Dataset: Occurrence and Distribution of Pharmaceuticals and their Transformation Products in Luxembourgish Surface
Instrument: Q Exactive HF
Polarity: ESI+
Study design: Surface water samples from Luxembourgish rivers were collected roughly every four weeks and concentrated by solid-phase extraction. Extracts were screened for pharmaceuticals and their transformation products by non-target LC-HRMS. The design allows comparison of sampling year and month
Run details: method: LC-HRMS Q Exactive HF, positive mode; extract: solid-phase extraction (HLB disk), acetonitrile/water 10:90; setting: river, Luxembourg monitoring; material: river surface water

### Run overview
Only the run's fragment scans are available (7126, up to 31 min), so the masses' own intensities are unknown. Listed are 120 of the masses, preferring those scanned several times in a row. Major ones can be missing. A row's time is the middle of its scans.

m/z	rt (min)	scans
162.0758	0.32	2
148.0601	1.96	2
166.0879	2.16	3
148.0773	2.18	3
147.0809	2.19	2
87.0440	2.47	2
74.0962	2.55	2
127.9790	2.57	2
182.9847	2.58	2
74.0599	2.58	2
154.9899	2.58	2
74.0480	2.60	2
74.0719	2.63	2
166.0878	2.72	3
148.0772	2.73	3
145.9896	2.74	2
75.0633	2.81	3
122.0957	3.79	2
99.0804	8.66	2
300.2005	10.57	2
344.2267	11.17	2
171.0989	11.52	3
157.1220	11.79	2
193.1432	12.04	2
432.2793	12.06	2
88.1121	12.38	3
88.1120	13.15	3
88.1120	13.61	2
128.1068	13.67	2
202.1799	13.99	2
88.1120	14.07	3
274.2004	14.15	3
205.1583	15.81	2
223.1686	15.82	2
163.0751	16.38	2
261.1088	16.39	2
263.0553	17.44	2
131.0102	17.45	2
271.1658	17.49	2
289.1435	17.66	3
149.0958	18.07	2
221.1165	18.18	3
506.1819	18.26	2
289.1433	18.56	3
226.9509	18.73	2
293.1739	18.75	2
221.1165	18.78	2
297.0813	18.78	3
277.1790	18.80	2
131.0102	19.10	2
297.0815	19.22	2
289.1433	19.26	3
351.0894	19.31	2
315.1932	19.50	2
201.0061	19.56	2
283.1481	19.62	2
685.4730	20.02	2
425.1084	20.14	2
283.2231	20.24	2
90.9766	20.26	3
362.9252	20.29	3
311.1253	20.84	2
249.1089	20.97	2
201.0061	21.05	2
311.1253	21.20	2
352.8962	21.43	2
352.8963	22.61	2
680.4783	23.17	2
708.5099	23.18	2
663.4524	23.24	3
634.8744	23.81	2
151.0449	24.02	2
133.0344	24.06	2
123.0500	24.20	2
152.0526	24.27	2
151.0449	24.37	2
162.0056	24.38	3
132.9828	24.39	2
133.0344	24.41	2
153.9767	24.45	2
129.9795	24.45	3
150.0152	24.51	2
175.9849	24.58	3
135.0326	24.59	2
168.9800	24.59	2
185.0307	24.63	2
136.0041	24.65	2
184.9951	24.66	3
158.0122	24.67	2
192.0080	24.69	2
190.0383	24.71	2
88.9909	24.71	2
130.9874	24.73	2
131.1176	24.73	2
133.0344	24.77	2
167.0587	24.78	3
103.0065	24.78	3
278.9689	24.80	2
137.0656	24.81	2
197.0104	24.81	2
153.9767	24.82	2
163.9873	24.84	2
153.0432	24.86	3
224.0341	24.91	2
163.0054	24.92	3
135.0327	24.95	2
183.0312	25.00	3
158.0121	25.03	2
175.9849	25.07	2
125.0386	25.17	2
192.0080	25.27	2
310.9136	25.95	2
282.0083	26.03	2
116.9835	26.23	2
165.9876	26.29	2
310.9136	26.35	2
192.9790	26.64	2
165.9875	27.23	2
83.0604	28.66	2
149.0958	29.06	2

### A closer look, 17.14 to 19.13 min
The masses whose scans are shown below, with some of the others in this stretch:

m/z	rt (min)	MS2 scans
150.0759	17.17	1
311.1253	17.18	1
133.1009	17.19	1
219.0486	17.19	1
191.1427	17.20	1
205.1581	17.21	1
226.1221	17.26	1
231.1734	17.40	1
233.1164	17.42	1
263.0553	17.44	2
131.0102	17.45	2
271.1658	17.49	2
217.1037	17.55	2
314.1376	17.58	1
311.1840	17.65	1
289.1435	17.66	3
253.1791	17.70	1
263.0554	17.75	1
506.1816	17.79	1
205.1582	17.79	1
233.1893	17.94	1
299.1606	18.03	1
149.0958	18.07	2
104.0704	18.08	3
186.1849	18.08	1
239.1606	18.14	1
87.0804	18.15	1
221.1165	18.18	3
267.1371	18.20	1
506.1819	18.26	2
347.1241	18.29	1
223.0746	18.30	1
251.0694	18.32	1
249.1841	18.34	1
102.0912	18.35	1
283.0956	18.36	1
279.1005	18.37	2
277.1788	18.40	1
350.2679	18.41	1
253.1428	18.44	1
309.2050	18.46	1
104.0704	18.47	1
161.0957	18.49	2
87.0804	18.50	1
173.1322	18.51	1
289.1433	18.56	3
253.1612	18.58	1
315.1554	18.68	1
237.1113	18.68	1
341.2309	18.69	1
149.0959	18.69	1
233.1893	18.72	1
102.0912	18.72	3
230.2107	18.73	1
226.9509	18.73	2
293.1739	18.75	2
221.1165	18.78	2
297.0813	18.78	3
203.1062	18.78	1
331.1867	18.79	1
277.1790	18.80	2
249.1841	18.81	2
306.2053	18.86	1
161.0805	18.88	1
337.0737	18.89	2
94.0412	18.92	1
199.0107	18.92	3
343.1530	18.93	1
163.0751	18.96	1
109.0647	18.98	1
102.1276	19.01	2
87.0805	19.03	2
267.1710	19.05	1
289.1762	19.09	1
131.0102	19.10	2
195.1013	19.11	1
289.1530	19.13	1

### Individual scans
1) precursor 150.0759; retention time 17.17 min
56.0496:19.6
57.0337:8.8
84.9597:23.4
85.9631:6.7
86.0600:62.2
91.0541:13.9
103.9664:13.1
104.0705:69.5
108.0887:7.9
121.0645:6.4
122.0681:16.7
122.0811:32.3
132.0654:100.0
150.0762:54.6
Candidate ion formulas, none certain: C5H12NO4+ 0.96. Top candidate: [M+H]+ of C5H11NO4. If C5H12NO4+: assigned ions: 132.0654 C5H10NO3+, 122.0811 C4H12NO3+, 104.0705 C4H10NO2+, 86.0600 C4H8NO+, 57.0337 C3H5O+, 56.0496 C3H6N+. Precursor loses H2O to 132.0654, CO to 122.0811, CH2O2 to 104.0705, CH2O2 + H2O to 86.0600.

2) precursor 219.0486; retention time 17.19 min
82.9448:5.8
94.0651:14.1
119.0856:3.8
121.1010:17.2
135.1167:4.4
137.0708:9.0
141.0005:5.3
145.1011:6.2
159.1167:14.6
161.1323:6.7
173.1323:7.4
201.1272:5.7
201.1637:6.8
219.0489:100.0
Precursor loses C6H6 to 141.0005.

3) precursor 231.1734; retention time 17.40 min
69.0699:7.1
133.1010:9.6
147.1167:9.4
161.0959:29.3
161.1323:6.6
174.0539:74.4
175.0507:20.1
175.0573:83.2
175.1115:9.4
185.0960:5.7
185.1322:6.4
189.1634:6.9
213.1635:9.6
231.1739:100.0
The ion is C16H23O+. This scan alone may not settle the call.

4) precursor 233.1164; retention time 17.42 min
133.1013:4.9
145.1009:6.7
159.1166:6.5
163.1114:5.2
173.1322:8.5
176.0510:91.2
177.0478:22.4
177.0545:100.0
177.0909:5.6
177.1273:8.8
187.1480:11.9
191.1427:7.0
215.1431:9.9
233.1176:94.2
The ion is C14H17O3+.

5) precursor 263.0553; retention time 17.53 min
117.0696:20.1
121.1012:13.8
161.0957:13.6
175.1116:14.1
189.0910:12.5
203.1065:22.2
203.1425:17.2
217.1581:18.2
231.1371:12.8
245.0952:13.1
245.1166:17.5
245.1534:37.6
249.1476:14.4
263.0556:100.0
Unassigned.

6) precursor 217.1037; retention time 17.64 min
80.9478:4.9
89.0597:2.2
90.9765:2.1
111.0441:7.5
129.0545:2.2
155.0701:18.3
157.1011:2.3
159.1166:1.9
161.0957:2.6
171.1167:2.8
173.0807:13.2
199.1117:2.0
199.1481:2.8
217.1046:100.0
Low-mass fragments fit 159.1166 C12H15+, 157.1011 C12H13+, 89.0597 C4H9O2+.

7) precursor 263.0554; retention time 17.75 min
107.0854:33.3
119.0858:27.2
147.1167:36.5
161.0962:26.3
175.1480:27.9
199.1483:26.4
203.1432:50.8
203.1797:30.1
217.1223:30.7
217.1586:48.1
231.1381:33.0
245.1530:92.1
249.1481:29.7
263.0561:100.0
Ion formula probably C13H12ClN2O2+. The call may need more than this one scan.

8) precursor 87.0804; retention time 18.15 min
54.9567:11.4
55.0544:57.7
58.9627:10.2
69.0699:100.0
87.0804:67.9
Ion C5H11O+, likely [M+H]+ of C5H10O; structure open. Confidence 0.91.
Peak formulas, by exact mass:
87.0804 C5H11O+ (precursor)
69.0699 C5H9+ (loss of H2O)
55.0544 C4H7+ (loss of CH4O)

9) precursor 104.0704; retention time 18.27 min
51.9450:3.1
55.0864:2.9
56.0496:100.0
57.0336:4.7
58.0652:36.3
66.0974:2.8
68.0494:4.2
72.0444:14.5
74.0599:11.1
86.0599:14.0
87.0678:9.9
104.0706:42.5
The ion is C4H10NO2+. Confidence 1.00.
Peak formulas, by exact mass:
104.0706 C4H10NO2+ (precursor)
86.0599 C4H8NO+ (loss of H2O)
74.0599 C3H8NO+ (loss of CH2O)
72.0444 C3H6NO+ (loss of CH4O)
68.0494 C4H6N+ (loss of 2 H2O)
58.0652 C3H8N+ (loss of CH2O2)
57.0336 C3H5O+ (loss of CH5NO)
56.0496 C3H6N+ (loss of CH4O2)

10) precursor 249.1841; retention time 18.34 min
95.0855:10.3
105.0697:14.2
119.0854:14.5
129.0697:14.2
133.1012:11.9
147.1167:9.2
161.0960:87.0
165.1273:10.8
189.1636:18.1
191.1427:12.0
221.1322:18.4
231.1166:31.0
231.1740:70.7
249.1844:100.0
The ion is C16H25O2+. Confidence 1.00.
Peak formulas, by exact mass:
249.1844 C16H25O2+ (precursor)
231.1740 C16H23O+ (loss of H2O)
191.1427 C13H19O+ (loss of C3H6O)
189.1636 C14H21+ (loss of C2H4O2)
165.1273 C11H17O+ (loss of C5H8O)
161.0960 C11H13O+ (loss of C5H12O)
147.1167 C11H15+
133.1012 C10H13+
129.0697 C10H9+
119.0854 C9H11+
105.0697 C8H9+
95.0855 C7H11+

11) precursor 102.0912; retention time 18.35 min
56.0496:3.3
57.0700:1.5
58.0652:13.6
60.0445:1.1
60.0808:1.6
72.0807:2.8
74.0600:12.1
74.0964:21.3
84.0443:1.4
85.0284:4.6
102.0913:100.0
The ion is C5H12NO+. Confidence 1.00.
Peak formulas, by exact mass:
102.0913 C5H12NO+ (precursor)
74.0964 C4H12N+ (loss of CO)
74.0600 C3H8NO+ (loss of C2H4)
72.0807 C4H10N+ (loss of CH2O)
60.0808 C3H10N+ (loss of C2H2O)
60.0445 C2H6NO+ (loss of C3H6)
58.0652 C3H8N+ (loss of C2H4O)
57.0700 C4H9+ (loss of CH3NO)
56.0496 C3H6N+ (loss of C2H6O)

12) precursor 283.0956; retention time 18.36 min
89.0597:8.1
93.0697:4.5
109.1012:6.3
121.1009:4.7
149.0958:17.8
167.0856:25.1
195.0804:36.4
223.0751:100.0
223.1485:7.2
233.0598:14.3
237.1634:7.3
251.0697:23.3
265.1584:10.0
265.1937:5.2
Ion formula probably C17H15O4+. Confidence 0.65.
Peak formulas, by exact mass:
251.0697 C16H11O3+ (loss of CH4O)
233.0598 C16H9O2+
223.0751 C15H11O2+ (loss of C2H4O2)
195.0804 C14H11O+ (loss of C3H4O3)
167.0856 C13H11+
93.0697 C7H9+

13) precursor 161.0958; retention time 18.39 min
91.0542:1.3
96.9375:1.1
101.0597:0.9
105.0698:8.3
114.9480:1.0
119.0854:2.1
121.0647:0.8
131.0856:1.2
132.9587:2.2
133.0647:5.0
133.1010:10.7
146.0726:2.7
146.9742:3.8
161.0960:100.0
The ion is C11H13O+. Confidence 0.97.
Peak formulas, by exact mass:
161.0960 C11H13O+ (precursor)
133.1010 C10H13+ (loss of CO)
133.0647 C9H9O+ (loss of C2H4)
131.0856 C10H11+ (loss of CH2O)
121.0647 C8H9O+ (loss of C3H4)
119.0854 C9H11+ (loss of C2H2O)
105.0698 C8H9+ (loss of C3H4O)
91.0542 C7H7+ (loss of C4H6O)

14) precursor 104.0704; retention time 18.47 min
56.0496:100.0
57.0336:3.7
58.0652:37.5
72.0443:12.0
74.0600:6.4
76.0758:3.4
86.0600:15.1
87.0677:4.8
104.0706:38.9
The ion is C4H10NO2+. Confidence 1.00.
Peak formulas, by exact mass:
104.0706 C4H10NO2+ (precursor)
86.0600 C4H8NO+ (loss of H2O)
74.0600 C3H8NO+ (loss of CH2O)
72.0443 C3H6NO+ (loss of CH4O)
58.0652 C3H8N+ (loss of CH2O2)
56.0496 C3H6N+ (loss of CH4O2)

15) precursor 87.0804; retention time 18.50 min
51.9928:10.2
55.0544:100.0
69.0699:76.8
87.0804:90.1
Ion C5H11O+, likely [M+H]+ of C5H10O; structure open. Confidence 0.85.
Peak formulas, by exact mass:
87.0804 C5H11O+ (precursor)
69.0699 C5H9+ (loss of H2O)
55.0544 C4H7+ (loss of CH4O)

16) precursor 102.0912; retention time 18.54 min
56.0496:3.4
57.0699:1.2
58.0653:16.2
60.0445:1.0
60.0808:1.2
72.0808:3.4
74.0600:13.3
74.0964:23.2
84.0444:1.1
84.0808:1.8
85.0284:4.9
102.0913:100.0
The ion is C5H12NO+. Confidence 1.00.
Peak formulas, by exact mass:
102.0913 C5H12NO+ (precursor)
84.0808 C5H10N+ (loss of H2O)
74.0964 C4H12N+ (loss of CO)
74.0600 C3H8NO+ (loss of C2H4)
72.0808 C4H10N+ (loss of CH2O)
60.0808 C3H10N+ (loss of C2H2O)
60.0445 C2H6NO+ (loss of C3H6)
58.0653 C3H8N+ (loss of C2H4O)
57.0699 C4H9+ (loss of CH3NO)
56.0496 C3H6N+ (loss of C2H6O)

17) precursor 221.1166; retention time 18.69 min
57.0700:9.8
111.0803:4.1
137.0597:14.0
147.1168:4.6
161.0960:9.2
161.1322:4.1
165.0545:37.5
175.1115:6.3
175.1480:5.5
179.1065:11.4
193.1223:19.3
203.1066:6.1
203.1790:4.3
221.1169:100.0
The ion is C13H17O3+. Confidence 1.00.
Peak formulas, by exact mass:
221.1169 C13H17O3+ (precursor)
203.1066 C13H15O2+ (loss of H2O)
193.1223 C12H17O2+ (loss of CO)
179.1065 C11H15O2+ (loss of C2H2O)
175.1115 C12H15O+ (loss of CH2O2)
165.0545 C9H9O3+ (loss of C4H8)
161.0960 C11H13O+ (loss of C2H4O2)
147.1168 C11H15+ (loss of C2H2O3)
137.0597 C8H9O2+ (loss of C5H8O)
111.0803 C7H11O+
57.0700 C4H9+

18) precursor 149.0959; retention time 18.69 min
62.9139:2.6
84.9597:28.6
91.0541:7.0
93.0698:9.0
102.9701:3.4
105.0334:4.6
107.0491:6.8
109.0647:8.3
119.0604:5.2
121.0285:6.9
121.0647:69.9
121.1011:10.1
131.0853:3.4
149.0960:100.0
The ion is C10H13O+. Confidence 1.00.
Peak formulas, by exact mass:
149.0960 C10H13O+ (precursor)
131.0853 C10H11+ (loss of H2O)
121.1011 C9H13+ (loss of CO)
121.0647 C8H9O+ (loss of C2H4)
109.0647 C7H9O+ (loss of C3H4)
107.0491 C7H7O+ (loss of C3H6)
105.0334 C7H5O+ (loss of C3H8)
93.0698 C7H9+ (loss of C3H4O)
91.0541 C7H7+ (loss of C3H6O)

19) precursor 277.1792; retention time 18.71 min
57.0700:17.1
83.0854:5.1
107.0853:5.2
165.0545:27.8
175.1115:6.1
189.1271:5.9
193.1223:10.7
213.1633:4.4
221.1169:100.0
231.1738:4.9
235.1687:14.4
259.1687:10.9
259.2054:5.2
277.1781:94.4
Ion C17H25O3+, likely [M+H]+ of C17H24O3; structure open. Confidence 0.91.
Peak formulas, by exact mass:
277.1781 C17H25O3+ (precursor)
259.1687 C17H23O2+ (loss of H2O)
235.1687 C15H23O2+ (loss of C2H2O)
231.1738 C16H23O+ (loss of CH2O2)
221.1169 C13H17O3+ (loss of C4H8)
213.1633 C16H21+ (loss of CH2O2 + H2O)
193.1223 C12H17O2+ (loss of C5H8O)
189.1271 C13H17O+ (loss of C4H8O2)
175.1115 C12H15O+
165.0545 C9H9O3+
107.0853 C8H11+
83.0854 C6H11+
57.0700 C4H9+

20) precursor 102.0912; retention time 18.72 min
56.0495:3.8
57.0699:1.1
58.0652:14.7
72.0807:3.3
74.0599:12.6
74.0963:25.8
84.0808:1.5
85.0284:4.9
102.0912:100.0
The ion is C5H12NO+. Confidence 1.00.
Peak formulas, by exact mass:
102.0912 C5H12NO+ (precursor)
84.0808 C5H10N+ (loss of H2O)
74.0963 C4H12N+ (loss of CO)
74.0599 C3H8NO+ (loss of C2H4)
72.0807 C4H10N+ (loss of CH2O)
58.0652 C3H8N+ (loss of C2H4O)
57.0699 C4H9+ (loss of CH3NO)
56.0495 C3H6N+ (loss of C2H6O)

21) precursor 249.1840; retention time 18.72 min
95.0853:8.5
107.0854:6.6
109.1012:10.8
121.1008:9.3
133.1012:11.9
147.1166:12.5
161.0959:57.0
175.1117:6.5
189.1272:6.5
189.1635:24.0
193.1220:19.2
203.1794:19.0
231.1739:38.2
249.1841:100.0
The ion is C16H25O2+. Confidence 1.00.
Peak formulas, by exact mass:
249.1841 C16H25O2+ (precursor)
231.1739 C16H23O+ (loss of H2O)
203.1794 C15H23+ (loss of CH2O2)
193.1220 C12H17O2+ (loss of C4H8)
189.1635 C14H21+ (loss of C2H4O2)
189.1272 C13H17O+ (loss of C3H8O)
175.1117 C12H15O+ (loss of C4H10O)
161.0959 C11H13O+ (loss of C5H12O)
147.1166 C11H15+
133.1012 C10H13+
121.1008 C9H13+
109.1012 C8H13+
107.0854 C8H11+
95.0853 C7H11+

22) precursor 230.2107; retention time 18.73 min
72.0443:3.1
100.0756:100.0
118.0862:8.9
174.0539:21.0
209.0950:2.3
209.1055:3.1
Ion C13H28NO2+, likely [M+H]+ of C13H27NO2; structure open. Confidence 0.90.
Peak formulas, by exact mass:
118.0862 C5H12NO2+
100.0756 C5H10NO+

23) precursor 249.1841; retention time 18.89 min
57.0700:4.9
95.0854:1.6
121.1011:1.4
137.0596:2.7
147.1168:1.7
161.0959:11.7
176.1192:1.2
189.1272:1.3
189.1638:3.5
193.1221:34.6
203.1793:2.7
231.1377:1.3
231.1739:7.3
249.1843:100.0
Ion C16H25O2+, likely [M+H]+ of C16H24O2; structure open. Confidence 0.85.
Peak formulas, by exact mass:
249.1843 C16H25O2+ (precursor)
231.1739 C16H23O+ (loss of H2O)
203.1793 C15H23+ (loss of CH2O2)
193.1221 C12H17O2+ (loss of C4H8)
189.1638 C14H21+ (loss of C2H4O2)
161.0959 C11H13O+ (loss of C5H12O)
147.1168 C11H15+
137.0596 C8H9O2+
121.1011 C9H13+
95.0854 C7H11+
57.0700 C4H9+

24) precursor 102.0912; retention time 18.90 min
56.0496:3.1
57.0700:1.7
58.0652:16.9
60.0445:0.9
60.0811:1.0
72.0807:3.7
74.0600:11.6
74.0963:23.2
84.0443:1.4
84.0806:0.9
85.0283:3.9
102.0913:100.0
The ion is C5H12NO+. Confidence 1.00.
Peak formulas, by exact mass:
102.0913 C5H12NO+ (precursor)
84.0806 C5H10N+ (loss of H2O)
74.0963 C4H12N+ (loss of CO)
74.0600 C3H8NO+ (loss of C2H4)
72.0807 C4H10N+ (loss of CH2O)
60.0811 C3H10N+ (loss of C2H2O)
58.0652 C3H8N+ (loss of C2H4O)
57.0700 C4H9+ (loss of CH3NO)
56.0496 C3H6N+ (loss of C2H6O)

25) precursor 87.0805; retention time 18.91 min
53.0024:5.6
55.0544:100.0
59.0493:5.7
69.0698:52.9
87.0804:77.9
Ion C5H11O+, likely [M+H]+ of C5H10O; structure open. Confidence 0.99.
Structure candidates for C5H10O [M+H]+, most likely first:
Pentanal, CCCCC=O (0.06)
2-Pentanone, CCCC(C)=O (0.05)
Isovaleraldehyde, CC(C)CC=O (0.05)
not listed (0.84)
Peak formulas, by exact mass:
87.0804 C5H11O+ (precursor)
69.0698 C5H9+ (loss of H2O)
59.0493 C3H7O+ (loss of C2H4)
55.0544 C4H7+ (loss of CH4O)

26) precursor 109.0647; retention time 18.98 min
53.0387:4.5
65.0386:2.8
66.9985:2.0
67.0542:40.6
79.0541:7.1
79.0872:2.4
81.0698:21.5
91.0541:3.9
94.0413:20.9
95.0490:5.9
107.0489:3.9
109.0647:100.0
Ion C7H9O+, likely [M+H]+ of C7H8O; structure open. Confidence 0.98.
Peak formulas, by exact mass:
109.0647 C7H9O+ (precursor)
95.0490 C6H7O+ (loss of CH2)
91.0541 C7H7+ (loss of H2O)
81.0698 C6H9+ (loss of CO)
79.0541 C6H7+ (loss of CH2O)
67.0542 C5H7+ (loss of C2H2O)
65.0386 C5H5+ (loss of C2H4O)
53.0387 C4H5+ (loss of C3H4O)

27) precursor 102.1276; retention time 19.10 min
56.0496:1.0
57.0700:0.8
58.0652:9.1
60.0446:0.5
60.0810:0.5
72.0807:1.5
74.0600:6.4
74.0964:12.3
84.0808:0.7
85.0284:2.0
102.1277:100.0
Tentatively Triethylamine, CCN(CC)CC (C6H15N, [M+H]+). Confidence 0.56.
Structure candidates for C6H15N [M+H]+, most likely first:
Triethylamine, CCN(CC)CC (0.56)
not listed (0.44)
Peak formulas, by exact mass:
102.1277 C6H16N+ (precursor)
74.0964 C4H12N+ (loss of C2H4)
72.0807 C4H10N+ (loss of C2H6)
60.0810 C3H10N+ (loss of C3H6)
58.0652 C3H8N+ (loss of C3H8)
57.0700 C4H9+ (loss of C2H7N)

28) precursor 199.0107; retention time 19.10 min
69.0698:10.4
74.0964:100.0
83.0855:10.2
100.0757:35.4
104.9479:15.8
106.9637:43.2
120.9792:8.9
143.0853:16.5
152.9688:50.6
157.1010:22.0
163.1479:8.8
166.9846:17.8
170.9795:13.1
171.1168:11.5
Reads as nickel adduct ion (NiC4H13O5+). Confidence 0.73.

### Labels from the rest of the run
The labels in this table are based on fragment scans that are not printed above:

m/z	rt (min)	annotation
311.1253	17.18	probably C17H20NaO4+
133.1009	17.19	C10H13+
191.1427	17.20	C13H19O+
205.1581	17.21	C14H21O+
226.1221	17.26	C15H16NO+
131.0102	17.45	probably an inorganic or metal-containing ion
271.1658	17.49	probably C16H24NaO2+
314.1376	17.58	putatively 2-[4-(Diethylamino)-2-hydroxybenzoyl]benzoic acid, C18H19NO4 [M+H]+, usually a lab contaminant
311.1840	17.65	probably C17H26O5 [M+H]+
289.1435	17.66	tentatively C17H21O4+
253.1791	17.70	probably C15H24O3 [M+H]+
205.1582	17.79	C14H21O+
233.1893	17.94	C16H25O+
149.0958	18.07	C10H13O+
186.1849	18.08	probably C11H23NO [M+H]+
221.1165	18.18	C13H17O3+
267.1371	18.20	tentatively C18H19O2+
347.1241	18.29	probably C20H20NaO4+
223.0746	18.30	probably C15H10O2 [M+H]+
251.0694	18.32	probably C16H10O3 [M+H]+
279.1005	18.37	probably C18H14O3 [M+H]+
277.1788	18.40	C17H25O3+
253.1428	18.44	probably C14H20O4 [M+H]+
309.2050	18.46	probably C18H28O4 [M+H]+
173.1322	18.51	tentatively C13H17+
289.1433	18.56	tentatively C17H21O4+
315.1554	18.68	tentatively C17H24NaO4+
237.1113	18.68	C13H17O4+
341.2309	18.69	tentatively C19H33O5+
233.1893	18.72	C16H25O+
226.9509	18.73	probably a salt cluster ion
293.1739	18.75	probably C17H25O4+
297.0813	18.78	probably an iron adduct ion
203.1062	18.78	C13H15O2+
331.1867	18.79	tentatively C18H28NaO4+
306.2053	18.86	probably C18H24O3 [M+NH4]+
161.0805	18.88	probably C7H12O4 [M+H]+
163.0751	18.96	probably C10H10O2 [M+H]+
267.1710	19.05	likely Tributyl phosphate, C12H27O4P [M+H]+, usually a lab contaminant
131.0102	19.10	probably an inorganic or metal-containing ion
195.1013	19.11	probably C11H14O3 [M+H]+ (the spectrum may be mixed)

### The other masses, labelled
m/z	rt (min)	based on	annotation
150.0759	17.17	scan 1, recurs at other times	unknown (perhaps background, or a peak's tail)
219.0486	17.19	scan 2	unknown
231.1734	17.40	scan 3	probably C16H23O+
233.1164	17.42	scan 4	probably C14H17O3+
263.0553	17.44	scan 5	unknown
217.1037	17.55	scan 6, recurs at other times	unknown (perhaps background, or a peak's tail)
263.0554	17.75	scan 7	tentatively C13H12ClN2O2+
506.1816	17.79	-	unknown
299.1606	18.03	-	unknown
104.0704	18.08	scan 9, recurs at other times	C4H10NO2+ (perhaps background, or a peak's tail)
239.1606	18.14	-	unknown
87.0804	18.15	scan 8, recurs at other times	probably C5H10O [M+H]+ (perhaps background, or a peak's tail)
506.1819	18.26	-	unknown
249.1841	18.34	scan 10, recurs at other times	C16H25O2+ (perhaps background, or a peak's tail)
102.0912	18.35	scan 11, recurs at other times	C5H12NO+ (perhaps background, or a peak's tail)
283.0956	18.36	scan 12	tentatively C17H15O4+
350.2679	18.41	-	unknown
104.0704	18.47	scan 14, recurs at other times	C4H10NO2+ (perhaps background, or a peak's tail)
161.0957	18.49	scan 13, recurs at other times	C11H13O+ (perhaps background, or a peak's tail)
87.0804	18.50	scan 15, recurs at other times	probably C5H10O [M+H]+ (perhaps background, or a peak's tail)
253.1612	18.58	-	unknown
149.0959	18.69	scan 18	C10H13O+
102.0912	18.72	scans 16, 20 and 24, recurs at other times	C5H12NO+ (perhaps background, or a peak's tail)
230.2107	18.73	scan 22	probably C13H27NO2 [M+H]+
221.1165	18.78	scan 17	C13H17O3+
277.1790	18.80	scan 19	probably C17H24O3 [M+H]+
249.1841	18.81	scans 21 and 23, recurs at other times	probably C16H24O2 [M+H]+ (perhaps background, or a peak's tail)
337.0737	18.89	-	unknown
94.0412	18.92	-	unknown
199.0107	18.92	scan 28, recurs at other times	probably a nickel adduct ion (perhaps background, or a peak's tail)
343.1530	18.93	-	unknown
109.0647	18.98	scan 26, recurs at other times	probably C7H8O [M+H]+ (perhaps background, or a peak's tail)
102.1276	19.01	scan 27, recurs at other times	tentatively Triethylamine, C6H15N [M+H]+, usually a lab contaminant (perhaps background, or a peak's tail)
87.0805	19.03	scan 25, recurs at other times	probably C5H10O [M+H]+ (perhaps background, or a peak's tail)
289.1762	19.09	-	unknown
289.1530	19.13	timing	probably [M+Na]+ of the molecule that gives 267.1710 (likely Tributyl phosphate), usually a lab contaminant

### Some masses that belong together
- At 19.05 min, 2 masses probably come from one molecule, likely Tributyl phosphate (C12H27O4P), usually a lab contaminant: 267.1710 [M+H]+ and 289.1530 [M+Na]+.